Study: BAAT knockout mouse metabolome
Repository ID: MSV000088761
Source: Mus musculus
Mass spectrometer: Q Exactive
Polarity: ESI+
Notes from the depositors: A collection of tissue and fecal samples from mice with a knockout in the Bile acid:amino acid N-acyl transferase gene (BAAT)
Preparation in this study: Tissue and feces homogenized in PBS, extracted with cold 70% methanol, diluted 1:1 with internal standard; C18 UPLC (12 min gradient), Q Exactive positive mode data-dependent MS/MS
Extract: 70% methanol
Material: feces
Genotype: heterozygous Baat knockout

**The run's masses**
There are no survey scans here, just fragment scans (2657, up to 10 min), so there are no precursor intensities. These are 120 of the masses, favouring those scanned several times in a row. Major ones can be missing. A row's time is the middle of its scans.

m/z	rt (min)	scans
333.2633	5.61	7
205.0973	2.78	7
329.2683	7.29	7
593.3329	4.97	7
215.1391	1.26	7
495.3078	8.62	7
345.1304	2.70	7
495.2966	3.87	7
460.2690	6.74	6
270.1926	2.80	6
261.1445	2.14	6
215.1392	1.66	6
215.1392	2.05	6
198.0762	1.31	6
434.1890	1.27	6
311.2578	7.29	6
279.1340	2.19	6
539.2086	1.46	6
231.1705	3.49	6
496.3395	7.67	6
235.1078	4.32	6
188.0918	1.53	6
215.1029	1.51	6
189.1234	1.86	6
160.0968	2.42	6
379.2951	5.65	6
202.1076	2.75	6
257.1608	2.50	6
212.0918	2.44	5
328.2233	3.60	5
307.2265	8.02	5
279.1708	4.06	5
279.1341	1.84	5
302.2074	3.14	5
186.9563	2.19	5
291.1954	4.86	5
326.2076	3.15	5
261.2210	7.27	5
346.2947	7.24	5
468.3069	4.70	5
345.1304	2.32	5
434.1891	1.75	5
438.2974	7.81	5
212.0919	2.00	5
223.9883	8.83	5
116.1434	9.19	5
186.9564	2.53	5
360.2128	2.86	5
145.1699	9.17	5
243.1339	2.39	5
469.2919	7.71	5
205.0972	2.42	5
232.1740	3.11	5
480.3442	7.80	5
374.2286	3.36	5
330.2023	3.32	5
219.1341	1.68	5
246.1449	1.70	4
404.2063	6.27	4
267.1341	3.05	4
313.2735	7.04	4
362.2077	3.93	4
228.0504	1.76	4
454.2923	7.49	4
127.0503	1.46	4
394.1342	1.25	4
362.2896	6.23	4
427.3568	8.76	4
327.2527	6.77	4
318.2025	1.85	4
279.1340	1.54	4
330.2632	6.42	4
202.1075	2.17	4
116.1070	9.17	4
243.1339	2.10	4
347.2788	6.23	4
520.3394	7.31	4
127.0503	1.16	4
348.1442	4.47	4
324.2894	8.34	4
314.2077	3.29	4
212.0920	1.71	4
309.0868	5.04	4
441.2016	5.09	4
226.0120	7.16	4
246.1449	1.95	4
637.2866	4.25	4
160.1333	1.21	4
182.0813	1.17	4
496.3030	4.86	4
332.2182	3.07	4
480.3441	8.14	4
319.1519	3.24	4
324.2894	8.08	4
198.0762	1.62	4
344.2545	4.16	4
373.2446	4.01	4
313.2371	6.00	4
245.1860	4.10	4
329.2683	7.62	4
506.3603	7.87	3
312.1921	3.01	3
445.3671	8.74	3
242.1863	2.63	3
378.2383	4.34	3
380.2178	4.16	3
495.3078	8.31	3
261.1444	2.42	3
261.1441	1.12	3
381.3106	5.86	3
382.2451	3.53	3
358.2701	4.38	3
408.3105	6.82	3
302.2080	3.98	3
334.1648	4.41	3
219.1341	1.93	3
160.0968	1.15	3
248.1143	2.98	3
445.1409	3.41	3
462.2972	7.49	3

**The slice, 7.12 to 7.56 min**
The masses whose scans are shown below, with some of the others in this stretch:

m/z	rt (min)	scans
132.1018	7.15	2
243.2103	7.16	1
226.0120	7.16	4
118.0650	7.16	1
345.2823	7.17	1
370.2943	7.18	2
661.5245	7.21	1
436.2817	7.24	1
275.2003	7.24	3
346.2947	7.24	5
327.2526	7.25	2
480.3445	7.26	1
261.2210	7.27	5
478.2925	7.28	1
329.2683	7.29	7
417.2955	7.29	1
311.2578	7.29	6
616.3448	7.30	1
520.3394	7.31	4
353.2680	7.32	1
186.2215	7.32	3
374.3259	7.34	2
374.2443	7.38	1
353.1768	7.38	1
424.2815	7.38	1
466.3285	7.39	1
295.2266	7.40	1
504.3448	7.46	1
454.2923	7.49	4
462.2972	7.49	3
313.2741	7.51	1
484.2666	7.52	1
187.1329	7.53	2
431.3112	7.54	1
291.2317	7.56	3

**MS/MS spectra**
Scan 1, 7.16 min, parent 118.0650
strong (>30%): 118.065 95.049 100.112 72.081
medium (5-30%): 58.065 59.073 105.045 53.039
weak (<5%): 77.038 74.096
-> The ion is C8H8N+.

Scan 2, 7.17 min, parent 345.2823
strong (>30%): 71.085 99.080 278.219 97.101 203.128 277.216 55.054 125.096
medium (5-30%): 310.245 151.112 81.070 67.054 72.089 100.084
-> Best ion formula, uncertain: C19H38NO4+. What was isolated is the M+1 isotope of that ion. Estimated probability 0.71.

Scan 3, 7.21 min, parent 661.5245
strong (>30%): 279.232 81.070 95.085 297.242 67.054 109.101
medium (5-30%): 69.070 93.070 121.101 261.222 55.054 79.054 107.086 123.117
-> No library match. Ranked ion formulas (unconfirmed): C37H73O9+ 0.86. If right, neutral C37H72O9, [M+H]+. Under C37H73O9+: peaks explained: 297.242 C18H33O3+, 279.232 C18H31O2+, 261.222 C18H29O+, 123.117 C9H15+, 121.101 C9H13+, 109.101 C8H13+, 107.086 C8H11+, 95.085 C7H11+, 93.070 C7H9+, 81.070 C6H9+, 79.054 C6H7+, 69.070 C5H9+, 67.054 C5H7+, 55.054 C4H7+.

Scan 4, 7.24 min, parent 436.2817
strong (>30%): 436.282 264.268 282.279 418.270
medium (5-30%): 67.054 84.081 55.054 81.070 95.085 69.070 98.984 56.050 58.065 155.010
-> Probably LPE O-16:2, C21H42NO6P, as [M+H]+. Estimated probability 0.75.
Peak assignments: 436.282 C21H43NO6P+ (precursor); 282.279 C18H36NO+; 264.268 C18H34N+; 155.010 C3H8O5P+; 98.984 H4O4P+; 95.085 C7H11+; 84.081 C5H10N+; 81.070 C6H9+; 69.070 C5H9+; 67.054 C5H7+; 58.065 C3H8N+; 56.050 C3H6N+; 55.054 C4H7+

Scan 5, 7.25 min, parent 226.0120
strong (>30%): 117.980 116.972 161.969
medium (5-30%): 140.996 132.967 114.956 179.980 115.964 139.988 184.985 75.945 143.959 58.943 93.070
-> Likely inorganic or metal-containing ion. Estimated probability 0.80.

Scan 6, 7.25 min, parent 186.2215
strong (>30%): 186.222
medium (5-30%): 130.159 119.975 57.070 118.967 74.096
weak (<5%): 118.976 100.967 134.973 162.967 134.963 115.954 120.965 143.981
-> The ion is C12H28N+.

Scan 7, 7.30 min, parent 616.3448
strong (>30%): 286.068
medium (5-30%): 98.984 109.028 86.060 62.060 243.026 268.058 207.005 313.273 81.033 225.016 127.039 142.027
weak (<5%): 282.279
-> Best ion formula, uncertain: C27H55NO12P+. Estimated probability 0.86.
Peak assignments: 313.273 C19H37O3+; 286.068 C8H17NO8P+; 282.279 C18H36NO+; 268.058 C8H15NO7P+; 243.026 C6H12O8P+; 225.016 C6H10O7P+; 207.005 C6H8O6P+; 142.027 C2H9NO4P+; 127.039 C6H7O3+; 109.028 C6H5O2+; 98.984 H4O4P+; 86.060 C4H8NO+; 81.033 C5H5O+; 62.060 C2H8NO+

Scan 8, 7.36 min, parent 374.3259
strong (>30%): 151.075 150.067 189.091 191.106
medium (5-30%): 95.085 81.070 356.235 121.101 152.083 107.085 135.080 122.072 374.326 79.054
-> Best ion formula, uncertain: C21H44NO4+. Estimated probability 0.86. Likely class: Carboxylic acids and derivatives. This scan alone may not settle the call.
Peak assignments: 374.326 C21H44NO4+ (precursor); 152.083 C9H12O2+•; 151.075 C9H11O2+; 135.080 C9H11O+; 122.072 C8H10O+•; 121.101 C9H13+; 107.085 C8H11+; 95.085 C7H11+; 81.070 C6H9+; 79.054 C6H7+

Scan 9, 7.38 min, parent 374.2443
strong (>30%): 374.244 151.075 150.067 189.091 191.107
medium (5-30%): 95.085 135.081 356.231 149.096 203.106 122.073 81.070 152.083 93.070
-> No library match. Ranked ion formulas (unconfirmed): C21H32N3O3+ 0.70. If right, neutral C21H31N3O3, [M+H]+. Under C21H32N3O3+: fragment formulas: 203.106 C13H15O2+, 191.107 C12H15O2+, 189.091 C12H13O2+, 151.075 C9H11O2+, 149.096 C10H13O+, 135.081 C9H11O+, 95.085 C7H11+, 93.070 C7H9+, 81.070 C6H9+.

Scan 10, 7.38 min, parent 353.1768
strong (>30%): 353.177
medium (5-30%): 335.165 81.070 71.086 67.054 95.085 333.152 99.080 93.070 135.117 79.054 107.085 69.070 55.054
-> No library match. Formula: undetermined. Small ions: 135.117 C10H15+, 107.085 C8H11+, 99.080 C6H11O+, 95.085 C7H11+, 93.070 C7H9+, 81.070 C6H9+, 79.054 C6H7+, 71.086 C5H11+, 69.070 C5H9+, 67.054 C5H7+, 55.054 C4H7+.

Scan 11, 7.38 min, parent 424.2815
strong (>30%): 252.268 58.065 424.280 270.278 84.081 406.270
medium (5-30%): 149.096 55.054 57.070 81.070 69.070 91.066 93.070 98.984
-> Probably LPE O-15:1, C20H42NO6P, as [M+H]+. Estimated probability 0.70.
Peak assignments: 424.280 C20H43NO6P+ (precursor); 270.278 C17H36NO+; 252.268 C17H34N+; 149.096 C10H13O+; 98.984 H4O4P+; 93.070 C7H9+; 84.081 C5H10N+; 81.070 C6H9+; 69.070 C5H9+; 58.065 C3H8N+; 57.070 C4H9+; 55.054 C4H7+

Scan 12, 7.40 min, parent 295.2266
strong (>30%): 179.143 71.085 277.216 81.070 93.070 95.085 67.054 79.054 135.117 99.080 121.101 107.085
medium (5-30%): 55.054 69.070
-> A weak lead: FA 18:3;O, C18H30O3, [M+H]+. Estimated probability 0.54.
Peak assignments: 277.216 C18H29O2+ loss of H2O; 179.143 C12H19O+; 135.117 C10H15+; 121.101 C9H13+; 107.085 C8H11+; 99.080 C6H11O+; 95.085 C7H11+; 93.070 C7H9+; 81.070 C6H9+; 79.054 C6H7+; 71.085 C5H11+; 69.070 C5H9+; 67.054 C5H7+; 55.054 C4H7+

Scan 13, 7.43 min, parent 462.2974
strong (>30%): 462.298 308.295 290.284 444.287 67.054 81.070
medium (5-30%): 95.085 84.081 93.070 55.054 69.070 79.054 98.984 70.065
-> Probably LPE O-18:3, C23H44NO6P, as [M+H]+. Estimated probability 0.84.
Peak assignments: 462.298 C23H45NO6P+ (precursor); 444.287 C23H43NO5P+ loss of H2O; 308.295 C20H38NO+; 290.284 C20H36N+; 98.984 H4O4P+; 95.085 C7H11+; 93.070 C7H9+; 84.081 C5H10N+; 81.070 C6H9+; 79.054 C6H7+; 70.065 C4H8N+; 69.070 C5H9+; 67.054 C5H7+; 55.054 C4H7+

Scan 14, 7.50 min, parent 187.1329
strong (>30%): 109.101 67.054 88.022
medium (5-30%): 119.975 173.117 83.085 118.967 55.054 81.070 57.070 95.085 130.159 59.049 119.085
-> Ion C10H19O3+, likely [M+H]+ of C10H18O3; structure open. Estimated probability 0.87.
Ranked candidates for C10H18O3 [M+H]+: Methyl 9-oxononanoate, COC(=O)CCCCCCCC=O 6%; methyl 2-formyloctanoate, CCCCCCC(C=O)C(=O)OC 4%; not listed 90%
Peak assignments: 173.117 C9H17O3+ loss of CH2; 119.085 C9H11+; 109.101 C8H13+ loss of C2H6O3; 95.085 C7H11+ loss of C3H8O3; 83.085 C6H11+; 81.070 C6H9+; 67.054 C5H7+; 59.049 C3H7O+; 57.070 C4H9+; 55.054 C4H7+

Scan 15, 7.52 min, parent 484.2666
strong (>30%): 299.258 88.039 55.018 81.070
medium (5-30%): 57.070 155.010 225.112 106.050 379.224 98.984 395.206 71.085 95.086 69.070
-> A weak lead: LPS 15:0, C21H42NO9P, [M+H]+. Estimated probability 0.68.
Peak assignments: 379.224 C18H36O6P+; 299.258 C18H35O3+; 225.112 C12H17O4+; 155.010 C3H8O5P+; 106.050 C3H8NO3+; 98.984 H4O4P+; 95.086 C7H11+; 88.039 C3H6NO2+; 81.070 C6H9+; 71.085 C5H11+; 69.070 C5H9+; 57.070 C4H9+; 55.018 C3H3O+

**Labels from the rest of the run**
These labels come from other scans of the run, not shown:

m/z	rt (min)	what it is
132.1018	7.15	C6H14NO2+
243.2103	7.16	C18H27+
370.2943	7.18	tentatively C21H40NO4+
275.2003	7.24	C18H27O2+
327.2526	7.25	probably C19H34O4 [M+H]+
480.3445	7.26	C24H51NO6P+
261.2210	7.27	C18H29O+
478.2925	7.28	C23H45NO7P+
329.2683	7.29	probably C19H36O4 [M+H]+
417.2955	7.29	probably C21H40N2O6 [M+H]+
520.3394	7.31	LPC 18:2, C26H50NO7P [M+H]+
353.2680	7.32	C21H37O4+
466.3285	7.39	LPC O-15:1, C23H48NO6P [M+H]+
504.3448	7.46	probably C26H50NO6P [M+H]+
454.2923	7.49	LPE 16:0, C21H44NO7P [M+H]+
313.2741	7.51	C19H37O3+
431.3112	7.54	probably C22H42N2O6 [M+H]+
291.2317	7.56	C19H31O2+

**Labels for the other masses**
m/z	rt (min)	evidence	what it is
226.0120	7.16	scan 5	probably an inorganic or metal-containing ion
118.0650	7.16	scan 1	probably C8H8N+
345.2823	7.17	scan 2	perhaps an isotope peak of C19H38NO4+
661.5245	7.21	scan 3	unknown
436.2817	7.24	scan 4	likely LPE O-16:2, C21H42NO6P [M+H]+
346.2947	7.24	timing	probably [M+NH4]+ of the molecule that gives 329.2683 (C19H36O4)
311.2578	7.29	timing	probably [M+H-H2O]+ of the molecule that gives 329.2683 (C19H36O4)
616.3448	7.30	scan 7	tentatively C27H55NO12P+
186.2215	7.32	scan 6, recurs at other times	probably C12H28N+ (perhaps background, or a peak's tail)
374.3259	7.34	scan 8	tentatively C21H44NO4+
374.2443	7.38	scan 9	unknown
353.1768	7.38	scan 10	unknown
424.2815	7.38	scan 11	likely LPE O-15:1, C20H42NO6P [M+H]+
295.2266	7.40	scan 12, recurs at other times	tentatively FA 18:3;O, C18H30O3 [M+H]+ (perhaps background, or a peak's tail)
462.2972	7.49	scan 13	likely LPE O-18:3, C23H44NO6P [M+H]+
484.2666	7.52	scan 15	tentatively LPS 15:0, C21H42NO9P [M+H]+
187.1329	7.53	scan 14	probably C10H18O3 [M+H]+

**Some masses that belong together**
- At 7.29 min, 3 masses probably come from one molecule, C19H36O4: 329.2683 [M+H]+, 346.2947 [M+NH4]+ and 311.2578 [M+H-H2O]+.